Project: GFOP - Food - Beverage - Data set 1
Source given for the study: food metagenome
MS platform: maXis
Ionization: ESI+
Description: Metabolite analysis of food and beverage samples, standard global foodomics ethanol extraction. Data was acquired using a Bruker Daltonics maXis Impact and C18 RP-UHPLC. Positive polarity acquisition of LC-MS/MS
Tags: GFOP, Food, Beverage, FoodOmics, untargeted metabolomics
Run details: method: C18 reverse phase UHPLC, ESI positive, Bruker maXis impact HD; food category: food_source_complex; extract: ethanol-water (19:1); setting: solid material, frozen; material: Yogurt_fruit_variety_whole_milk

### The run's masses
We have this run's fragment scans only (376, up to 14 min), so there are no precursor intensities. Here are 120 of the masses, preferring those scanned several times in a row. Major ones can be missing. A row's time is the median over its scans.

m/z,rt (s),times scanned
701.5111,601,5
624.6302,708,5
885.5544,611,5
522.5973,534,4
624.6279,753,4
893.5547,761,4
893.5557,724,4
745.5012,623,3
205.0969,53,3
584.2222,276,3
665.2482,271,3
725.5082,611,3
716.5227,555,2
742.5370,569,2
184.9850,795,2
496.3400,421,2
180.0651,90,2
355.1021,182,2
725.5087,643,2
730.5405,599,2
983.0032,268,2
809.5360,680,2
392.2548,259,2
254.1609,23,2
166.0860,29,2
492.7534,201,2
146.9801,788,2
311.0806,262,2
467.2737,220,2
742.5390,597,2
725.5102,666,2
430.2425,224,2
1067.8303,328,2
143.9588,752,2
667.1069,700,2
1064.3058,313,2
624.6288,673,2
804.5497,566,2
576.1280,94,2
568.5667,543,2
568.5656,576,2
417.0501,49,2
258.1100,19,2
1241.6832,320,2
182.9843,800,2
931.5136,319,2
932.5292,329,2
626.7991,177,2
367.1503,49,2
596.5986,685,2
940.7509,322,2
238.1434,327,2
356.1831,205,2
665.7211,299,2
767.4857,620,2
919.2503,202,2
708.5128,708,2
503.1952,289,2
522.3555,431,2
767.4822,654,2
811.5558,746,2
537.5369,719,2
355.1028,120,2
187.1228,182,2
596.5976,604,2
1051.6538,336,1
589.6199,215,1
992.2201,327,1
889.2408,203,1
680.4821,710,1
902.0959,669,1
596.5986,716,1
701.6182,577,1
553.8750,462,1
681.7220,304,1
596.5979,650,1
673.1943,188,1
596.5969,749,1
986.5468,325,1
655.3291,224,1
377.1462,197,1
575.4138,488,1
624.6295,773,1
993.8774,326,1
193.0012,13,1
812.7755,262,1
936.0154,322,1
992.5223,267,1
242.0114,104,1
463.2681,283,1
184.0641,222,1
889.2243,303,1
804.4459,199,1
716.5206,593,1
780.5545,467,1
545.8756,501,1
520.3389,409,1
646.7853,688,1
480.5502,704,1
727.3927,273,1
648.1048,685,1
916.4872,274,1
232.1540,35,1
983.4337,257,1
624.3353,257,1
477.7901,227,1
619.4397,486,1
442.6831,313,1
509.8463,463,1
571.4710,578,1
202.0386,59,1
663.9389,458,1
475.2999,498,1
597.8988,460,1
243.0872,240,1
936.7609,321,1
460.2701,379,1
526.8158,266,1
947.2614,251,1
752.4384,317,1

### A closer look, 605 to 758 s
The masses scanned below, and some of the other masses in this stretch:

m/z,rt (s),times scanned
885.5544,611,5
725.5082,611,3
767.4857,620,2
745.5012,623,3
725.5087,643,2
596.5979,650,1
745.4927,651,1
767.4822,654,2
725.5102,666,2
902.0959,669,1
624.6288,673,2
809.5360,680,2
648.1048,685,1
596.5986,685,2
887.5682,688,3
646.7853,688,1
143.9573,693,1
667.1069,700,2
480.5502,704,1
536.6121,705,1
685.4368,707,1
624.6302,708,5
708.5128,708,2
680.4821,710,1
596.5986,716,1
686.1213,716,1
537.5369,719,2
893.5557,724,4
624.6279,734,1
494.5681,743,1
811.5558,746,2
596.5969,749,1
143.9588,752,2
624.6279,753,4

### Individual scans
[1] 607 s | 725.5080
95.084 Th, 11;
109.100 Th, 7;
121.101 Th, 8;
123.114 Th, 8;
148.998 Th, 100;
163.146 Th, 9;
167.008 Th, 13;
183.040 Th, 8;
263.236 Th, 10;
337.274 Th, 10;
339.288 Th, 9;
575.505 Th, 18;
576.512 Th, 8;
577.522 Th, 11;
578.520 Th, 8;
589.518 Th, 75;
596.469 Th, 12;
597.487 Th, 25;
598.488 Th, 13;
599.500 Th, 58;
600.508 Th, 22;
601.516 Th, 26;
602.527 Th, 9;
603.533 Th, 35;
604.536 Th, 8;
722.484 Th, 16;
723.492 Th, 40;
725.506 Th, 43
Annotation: Tentative composition C39H75NaO8P+.
Peaks:
  95.084 C7H11+
  109.100 C8H13+
  121.101 C9H13+
  148.998 C2H7NaO4P+
  167.008 C2H9NaO5P+
  263.236 C18H31O+
  337.274 C21H37O3+
  575.505 C37H67O4+
  599.500 C37H68NaO4+ loss of C2H7O4P
  601.516 C37H70NaO4+ loss of C2H5O4P
  603.533 C37H72NaO4+ loss of C2H3O4P
  725.506 C39H75NaO8P+ (precursor)
Chance of each structure for C39H75O8P [M+Na]+:
  1-palmitoyl-2-oleoyl-glycero-3-phosphoethanol, CCCCCCCCC=CCCCCCCCC(=O)OC(COC(=O)CCCCCCCCCCCCCCC)COP(=O)(O)OCC: 0.22
  CCCCCCCCC=CCCCCCCCC(=O)OCC(COP(=O)(O)OCC)OC(=O)CCCCCCCCCCCCCCC: 0.12
  CCCCCCCC=CCCCCCCCC(=O)OC(COC(=O)CCCCCCCCCCCCCCCC)COP(=O)(O)OCC: 0.05
  CCCCCC=CCCCCCCCC(=O)OC(COC(=O)CCCCCCCCCCCCCCCCCC)COP(=O)(O)OCC: 0.03
  none of these: 0.58

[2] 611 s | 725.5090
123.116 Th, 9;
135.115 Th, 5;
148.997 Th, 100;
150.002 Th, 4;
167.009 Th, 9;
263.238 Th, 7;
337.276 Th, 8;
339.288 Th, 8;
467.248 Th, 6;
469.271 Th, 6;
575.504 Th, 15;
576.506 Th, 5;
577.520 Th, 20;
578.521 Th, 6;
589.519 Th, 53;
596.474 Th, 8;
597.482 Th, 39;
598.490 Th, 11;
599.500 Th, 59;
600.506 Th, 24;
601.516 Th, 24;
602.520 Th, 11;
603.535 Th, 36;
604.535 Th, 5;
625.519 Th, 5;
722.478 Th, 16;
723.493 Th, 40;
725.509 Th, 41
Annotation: Ion C39H75NaO8P+, likely [M+Na]+ of C39H75O8P; structure open.
Peaks:
  123.116 C9H15+
  148.997 C2H7NaO4P+
  575.504 C37H67O4+
  577.520 C37H69O4+ loss of C2H6NaO4P
  599.500 C37H68NaO4+ loss of C2H7O4P
  601.516 C37H70NaO4+ loss of C2H5O4P
  725.509 C39H75NaO8P+ (precursor)

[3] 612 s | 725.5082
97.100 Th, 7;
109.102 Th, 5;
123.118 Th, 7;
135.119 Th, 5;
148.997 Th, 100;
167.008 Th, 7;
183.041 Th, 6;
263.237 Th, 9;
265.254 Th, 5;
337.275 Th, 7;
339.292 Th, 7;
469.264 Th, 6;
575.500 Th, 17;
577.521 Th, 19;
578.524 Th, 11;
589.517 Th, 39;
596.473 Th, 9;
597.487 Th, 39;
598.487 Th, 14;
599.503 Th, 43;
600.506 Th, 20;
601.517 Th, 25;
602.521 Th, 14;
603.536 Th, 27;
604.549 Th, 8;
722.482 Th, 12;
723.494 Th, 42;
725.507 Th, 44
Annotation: Ion C39H75NaO8P+, likely [M+Na]+ of C39H75O8P; structure open.
Peaks:
  97.100 C7H13+
  109.102 C8H13+
  148.997 C2H7NaO4P+
  167.008 C2H9NaO5P+
  263.237 C18H31O+
  265.254 C18H33O+
  577.521 C37H69O4+ loss of C2H6NaO4P
  599.503 C37H68NaO4+ loss of C2H7O4P
  601.517 C37H70NaO4+ loss of C2H5O4P
  725.507 C39H75NaO8P+ (precursor)

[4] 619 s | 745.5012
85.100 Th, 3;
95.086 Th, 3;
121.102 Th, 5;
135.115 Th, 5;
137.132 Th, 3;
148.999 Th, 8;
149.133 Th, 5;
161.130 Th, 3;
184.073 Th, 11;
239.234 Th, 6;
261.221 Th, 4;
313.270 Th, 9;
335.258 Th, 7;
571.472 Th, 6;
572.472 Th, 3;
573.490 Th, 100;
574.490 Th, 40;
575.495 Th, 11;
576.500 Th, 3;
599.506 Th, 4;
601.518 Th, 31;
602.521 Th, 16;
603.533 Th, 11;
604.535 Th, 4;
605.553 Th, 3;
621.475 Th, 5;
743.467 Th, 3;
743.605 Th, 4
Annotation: Ion C40H74O10P+, likely [M+H]+ of C40H73O10P; structure open.
Peaks:
  121.102 C9H13+
  148.999 C4H6O4P+
  261.221 C18H29O+
  335.258 C21H35O3+
  571.472 C37H63O4+
  573.490 C37H65O4+ loss of C3H9O6P
  601.518 C39H69O4+ loss of CH5O6P
  603.533 C39H71O4+ loss of CH3O6P
  621.475 C37H65O7+ loss of C3H9O3P

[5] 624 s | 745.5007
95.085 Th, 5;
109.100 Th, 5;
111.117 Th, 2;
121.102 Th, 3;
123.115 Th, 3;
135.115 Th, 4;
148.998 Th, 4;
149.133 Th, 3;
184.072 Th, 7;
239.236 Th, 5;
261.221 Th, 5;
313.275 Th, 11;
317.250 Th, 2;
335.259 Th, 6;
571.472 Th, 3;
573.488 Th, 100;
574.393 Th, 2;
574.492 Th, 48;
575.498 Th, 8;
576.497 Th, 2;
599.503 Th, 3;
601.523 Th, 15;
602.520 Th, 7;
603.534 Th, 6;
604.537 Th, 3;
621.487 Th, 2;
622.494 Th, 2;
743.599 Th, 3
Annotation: Ion C40H74O10P+, likely [M+H]+ of C40H73O10P; structure open.
Peaks:
  95.085 C7H11+
  109.100 C8H13+
  148.998 C4H6O4P+
  239.236 C16H31O+
  261.221 C18H29O+
  313.275 C19H37O3+
  335.259 C21H35O3+
  573.488 C37H65O4+ loss of C3H9O6P
  575.498 C37H67O4+ loss of C3H7O6P
  603.534 C39H71O4+ loss of CH3O6P

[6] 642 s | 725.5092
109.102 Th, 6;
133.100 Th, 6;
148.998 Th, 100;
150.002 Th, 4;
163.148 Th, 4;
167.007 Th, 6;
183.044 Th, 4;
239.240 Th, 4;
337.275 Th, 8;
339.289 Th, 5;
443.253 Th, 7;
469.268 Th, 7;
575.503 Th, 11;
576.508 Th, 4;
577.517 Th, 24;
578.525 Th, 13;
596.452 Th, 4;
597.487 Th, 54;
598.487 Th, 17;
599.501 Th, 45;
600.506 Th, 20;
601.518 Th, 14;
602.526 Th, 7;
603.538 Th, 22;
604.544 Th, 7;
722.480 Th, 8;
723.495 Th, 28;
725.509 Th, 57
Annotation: Ion C39H75NaO8P+, likely [M+Na]+ of C39H75O8P; structure open.
Peaks:
  109.102 C8H13+
  133.100 C10H13+
  148.998 C2H7NaO4P+
  163.148 C12H19+
  167.007 C2H9NaO5P+
  183.044 C12H7O2+
  337.275 C21H37O3+
  339.289 C21H39O3+
  469.268 C23H43NaO6P+
  599.501 C37H68NaO4+ loss of C2H7O4P
  601.518 C37H70NaO4+ loss of C2H5O4P
  725.509 C39H75NaO8P+ (precursor)

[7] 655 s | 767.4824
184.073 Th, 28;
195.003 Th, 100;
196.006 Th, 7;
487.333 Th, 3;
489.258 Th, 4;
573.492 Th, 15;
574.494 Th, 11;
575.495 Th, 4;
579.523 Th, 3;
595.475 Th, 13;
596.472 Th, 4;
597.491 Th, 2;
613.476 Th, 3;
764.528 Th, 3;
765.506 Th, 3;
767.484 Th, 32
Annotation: Ion C40H73NaO10P+, likely [M+Na]+ of C40H73O10P; structure open.
Peaks:
  195.003 C3H9NaO6P+
  767.484 C40H73NaO10P+ (precursor)

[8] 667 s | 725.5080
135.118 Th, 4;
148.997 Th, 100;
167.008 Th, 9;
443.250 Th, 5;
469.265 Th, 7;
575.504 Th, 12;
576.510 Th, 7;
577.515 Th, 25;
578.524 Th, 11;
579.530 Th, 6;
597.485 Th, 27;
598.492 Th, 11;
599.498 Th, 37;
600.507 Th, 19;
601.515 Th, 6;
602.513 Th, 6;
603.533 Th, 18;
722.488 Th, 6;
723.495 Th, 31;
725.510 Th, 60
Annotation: Ion C39H75NaO8P+, likely [M+Na]+ of C39H75O8P; structure open. Class: Glycerophospholipids.
Peaks:
  148.997 C2H7NaO4P+
  167.008 C2H9NaO5P+
  443.250 C21H41NaO6P+
  469.265 C23H43NaO6P+
  575.504 C37H67O4+
  599.498 C37H68NaO4+ loss of C2H7O4P
  601.515 C37H70NaO4+ loss of C2H5O4P
  603.533 C37H72NaO4+ loss of C2H3O4P
  725.510 C39H75NaO8P+ (precursor)

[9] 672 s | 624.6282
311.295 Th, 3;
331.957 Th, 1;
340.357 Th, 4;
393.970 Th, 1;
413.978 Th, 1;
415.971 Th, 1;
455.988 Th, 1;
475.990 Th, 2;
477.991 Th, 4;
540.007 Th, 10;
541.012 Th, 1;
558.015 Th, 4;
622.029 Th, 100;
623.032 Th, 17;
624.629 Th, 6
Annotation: Tentative composition C40H82NO3+. Some main peaks are unassigned, so the spectrum may be mixed.

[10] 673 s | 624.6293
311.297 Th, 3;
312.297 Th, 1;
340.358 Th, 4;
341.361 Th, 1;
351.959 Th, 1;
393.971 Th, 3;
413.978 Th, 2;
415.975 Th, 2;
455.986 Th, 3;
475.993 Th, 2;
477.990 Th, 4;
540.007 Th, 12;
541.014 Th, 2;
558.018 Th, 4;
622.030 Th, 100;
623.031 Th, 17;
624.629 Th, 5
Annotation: Tentative composition C40H82NO3+. Some main peaks are unassigned, so the spectrum may be mixed.

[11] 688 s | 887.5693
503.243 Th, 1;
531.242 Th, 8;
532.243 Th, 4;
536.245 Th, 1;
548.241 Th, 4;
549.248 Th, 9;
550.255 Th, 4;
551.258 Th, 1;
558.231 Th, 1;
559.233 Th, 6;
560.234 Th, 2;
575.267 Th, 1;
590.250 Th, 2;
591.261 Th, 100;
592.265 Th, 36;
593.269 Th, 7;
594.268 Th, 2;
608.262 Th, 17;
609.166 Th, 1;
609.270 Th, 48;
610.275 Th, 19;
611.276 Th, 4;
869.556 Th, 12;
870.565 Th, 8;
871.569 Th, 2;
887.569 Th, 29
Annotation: Tentative composition C55H75N4O6+. This spectrum alone may not be enough to confirm it.
Peaks:
  549.248 C33H33N4O4+
  550.255 C35H36NO5+
  559.233 C34H31N4O4+
  591.261 C35H35N4O5+
  608.262 C35H36N4O6+•
  609.270 C35H37N4O6+
  869.556 C55H73N4O5+ loss of H2O
  887.569 C55H75N4O6+ (precursor)
Chance of each structure for C55H74N4O6 [M+H]+:
  Bacteriochlorophyll B, CC=C1c2cc3[nH]c4c(c3C)C(=O)C(C(=O)OC)c4c3nc(cc4[nH]c(cc(n2)C1C)c(C(C)=O)c4C)C(C)C3CCC(=O)OCC=C(C)CCCC(C)CCCC(C)CCCC(C)C: 0.10
  C=Cc1c2[nH]c(c1C)C=C1NC(=C3c4[nH]c(c(C)c4C(=O)C3C(=O)OC)C=c3[nH]c(c(C=O)c3CC)=C2)C(CCC(=O)OCC=C(C)CCCC(C)CCCC(C)CCCC(C)C)C1C: 0.03
  none of these: 0.87

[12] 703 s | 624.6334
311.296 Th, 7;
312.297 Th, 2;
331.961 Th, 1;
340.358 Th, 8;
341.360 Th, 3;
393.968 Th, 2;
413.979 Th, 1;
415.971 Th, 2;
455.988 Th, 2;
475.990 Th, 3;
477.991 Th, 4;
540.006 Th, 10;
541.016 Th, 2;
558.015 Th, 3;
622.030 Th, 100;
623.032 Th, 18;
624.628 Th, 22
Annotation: Tentative composition C40H82NO3+. Some main peaks are unassigned, so the spectrum may be mixed.

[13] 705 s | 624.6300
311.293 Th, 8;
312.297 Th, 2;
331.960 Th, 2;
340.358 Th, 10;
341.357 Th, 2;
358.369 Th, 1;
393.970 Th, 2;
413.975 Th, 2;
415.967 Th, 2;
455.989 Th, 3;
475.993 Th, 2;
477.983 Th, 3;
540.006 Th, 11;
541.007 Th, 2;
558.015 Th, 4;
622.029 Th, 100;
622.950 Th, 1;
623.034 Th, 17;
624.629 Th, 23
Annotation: Tentative composition C40H82NO3+. Some main peaks are unassigned, so the spectrum may be mixed.

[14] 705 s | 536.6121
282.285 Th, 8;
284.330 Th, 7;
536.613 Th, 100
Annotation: Ion formula C37H78N+; adduct and structure open. This scan alone may not settle the call.

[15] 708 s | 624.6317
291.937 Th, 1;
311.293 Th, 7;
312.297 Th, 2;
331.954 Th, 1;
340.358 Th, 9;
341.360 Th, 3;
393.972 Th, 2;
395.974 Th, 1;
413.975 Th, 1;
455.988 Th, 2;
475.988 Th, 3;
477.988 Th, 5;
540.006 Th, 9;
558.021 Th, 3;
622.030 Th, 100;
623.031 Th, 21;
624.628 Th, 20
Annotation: Tentative composition C40H82NO3+. Some main peaks are unassigned, so the spectrum may be mixed.

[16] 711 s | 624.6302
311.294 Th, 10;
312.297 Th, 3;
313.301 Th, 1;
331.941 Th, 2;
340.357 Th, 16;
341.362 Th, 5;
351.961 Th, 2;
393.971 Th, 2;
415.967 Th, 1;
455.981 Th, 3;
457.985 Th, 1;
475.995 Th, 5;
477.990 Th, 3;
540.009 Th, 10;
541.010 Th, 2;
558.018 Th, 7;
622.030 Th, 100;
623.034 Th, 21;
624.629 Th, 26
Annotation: Tentative composition C40H82NO3+. Some main peaks are unassigned, so the spectrum may be mixed.

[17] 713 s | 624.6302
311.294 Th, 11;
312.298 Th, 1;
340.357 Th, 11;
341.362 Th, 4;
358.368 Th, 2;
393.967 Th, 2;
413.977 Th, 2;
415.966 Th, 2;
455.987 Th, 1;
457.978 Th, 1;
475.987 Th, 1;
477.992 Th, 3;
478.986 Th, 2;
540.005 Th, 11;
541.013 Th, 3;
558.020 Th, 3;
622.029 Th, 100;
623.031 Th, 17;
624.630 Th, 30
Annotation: Tentative composition C40H82NO3+. Some main peaks are unassigned, so the spectrum may be mixed.

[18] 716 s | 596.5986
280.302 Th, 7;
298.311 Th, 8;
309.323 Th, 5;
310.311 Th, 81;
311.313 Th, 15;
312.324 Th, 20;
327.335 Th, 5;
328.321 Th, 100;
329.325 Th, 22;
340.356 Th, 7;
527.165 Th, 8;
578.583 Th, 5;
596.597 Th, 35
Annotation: Tentatively the lipid Cer 38:0;O2 (C38H77NO3, [M+H]+).
Peaks:
  298.311 C19H40NO+
  310.311 C20H40NO+
  312.324 C20H42NO+
  328.321 C20H42NO2+
  340.356 C22H46NO+
  578.583 C38H76NO2+ loss of H2O
  596.597 C38H78NO3+ (precursor)

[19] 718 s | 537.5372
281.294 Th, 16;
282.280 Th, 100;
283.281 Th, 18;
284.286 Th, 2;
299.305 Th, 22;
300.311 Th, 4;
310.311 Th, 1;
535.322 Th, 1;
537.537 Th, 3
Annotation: Tentatively N-[2-(hexadecanoylamino)ethyl]hexadecanamide, CCCCCCCCCCCCCCCC(=O)NCCNC(=O)CCCCCCCCCCCCCCC or a related isomer (C34H68N2O2, [M+H]+). Class: Fatty Acyls.
Peaks:
  281.294 C18H37N2+
  282.280 C18H36NO+
  299.305 C18H39N2O+
  537.537 C34H69N2O2+ (precursor)

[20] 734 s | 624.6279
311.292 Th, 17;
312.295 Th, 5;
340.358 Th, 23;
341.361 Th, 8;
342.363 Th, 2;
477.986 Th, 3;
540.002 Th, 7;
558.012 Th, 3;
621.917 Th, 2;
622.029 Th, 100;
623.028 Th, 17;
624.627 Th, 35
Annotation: Tentative composition C40H82NO3+. Some main peaks are unassigned, so the spectrum may be mixed.

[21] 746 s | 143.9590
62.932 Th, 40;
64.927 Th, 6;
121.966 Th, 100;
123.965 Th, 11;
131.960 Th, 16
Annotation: Reads as inorganic or metal-containing ion.

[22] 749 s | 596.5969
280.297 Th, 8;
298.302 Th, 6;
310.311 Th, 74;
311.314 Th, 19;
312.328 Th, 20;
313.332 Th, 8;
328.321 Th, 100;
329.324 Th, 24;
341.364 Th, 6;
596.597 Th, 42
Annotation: Tentatively the lipid Cer 38:0;O2 (C38H77NO3, [M+H]+).
Peaks:
  310.311 C20H40NO+
  328.321 C20H42NO2+
  596.597 C38H78NO3+ (precursor)

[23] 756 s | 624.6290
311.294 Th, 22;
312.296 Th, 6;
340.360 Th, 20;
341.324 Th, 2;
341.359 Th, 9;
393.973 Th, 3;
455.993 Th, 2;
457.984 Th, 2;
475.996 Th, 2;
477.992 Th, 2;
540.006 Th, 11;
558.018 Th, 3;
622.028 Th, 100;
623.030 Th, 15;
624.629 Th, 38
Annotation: Tentative composition C40H82NO3+. Some main peaks are unassigned, so the spectrum may be mixed.

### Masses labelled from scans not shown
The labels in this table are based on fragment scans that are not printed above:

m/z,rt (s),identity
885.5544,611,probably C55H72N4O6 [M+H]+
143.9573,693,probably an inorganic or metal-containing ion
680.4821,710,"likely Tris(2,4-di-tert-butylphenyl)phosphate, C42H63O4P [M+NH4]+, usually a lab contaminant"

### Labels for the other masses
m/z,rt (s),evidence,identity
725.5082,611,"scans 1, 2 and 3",probably C39H75O8P [M+Na]+
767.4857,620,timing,probably [M+Na]+ of the molecule that gives 745.5012 (C40H73O10P)
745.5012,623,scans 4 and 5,probably C40H73O10P [M+H]+
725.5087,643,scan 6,probably C39H75O8P [M+Na]+
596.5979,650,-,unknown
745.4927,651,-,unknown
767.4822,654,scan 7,probably C40H73O10P [M+Na]+
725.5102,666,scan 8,probably C39H75O8P [M+Na]+
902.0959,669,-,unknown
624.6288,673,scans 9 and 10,tentatively C40H82NO3+ (the spectrum may be mixed)
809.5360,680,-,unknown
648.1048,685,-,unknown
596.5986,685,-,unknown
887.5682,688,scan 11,tentatively C55H75N4O6+
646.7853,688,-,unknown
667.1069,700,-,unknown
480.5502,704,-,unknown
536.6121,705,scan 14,probably C37H78N+
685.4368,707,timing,"probably [M+Na]+ of the molecule that gives 680.4821 (likely Tris(2,4-di-tert-butylphenyl)phosphate), usually a lab contaminant"
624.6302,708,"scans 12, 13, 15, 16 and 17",tentatively C40H82NO3+ (the spectrum may be mixed)
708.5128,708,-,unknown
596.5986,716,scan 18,"tentatively Cer 38:0;O2, C38H77NO3 [M+H]+"
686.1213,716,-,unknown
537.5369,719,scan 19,"tentatively N-[2-(hexadecanoylamino)ethyl]hexadecanamide or an isomer, C34H68N2O2 [M+H]+, usually a lab contaminant"
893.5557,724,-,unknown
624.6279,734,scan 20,tentatively C40H82NO3+ (the spectrum may be mixed)
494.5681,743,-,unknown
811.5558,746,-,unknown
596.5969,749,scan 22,"tentatively Cer 38:0;O2, C38H77NO3 [M+H]+"
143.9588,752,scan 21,probably an inorganic or metal-containing ion
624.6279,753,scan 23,tentatively C40H82NO3+ (the spectrum may be mixed)

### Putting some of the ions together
- At 623 s, 2 masses probably come from one molecule, C40H73O10P: 745.5012 [M+H]+ and 767.4857 [M+Na]+.
- At 710 s, 2 masses probably come from one molecule, likely Tris(2,4-di-tert-butylphenyl)phosphate (C42H63O4P), usually a lab contaminant: 680.4821 [M+NH4]+ and 685.4368 [M+Na]+.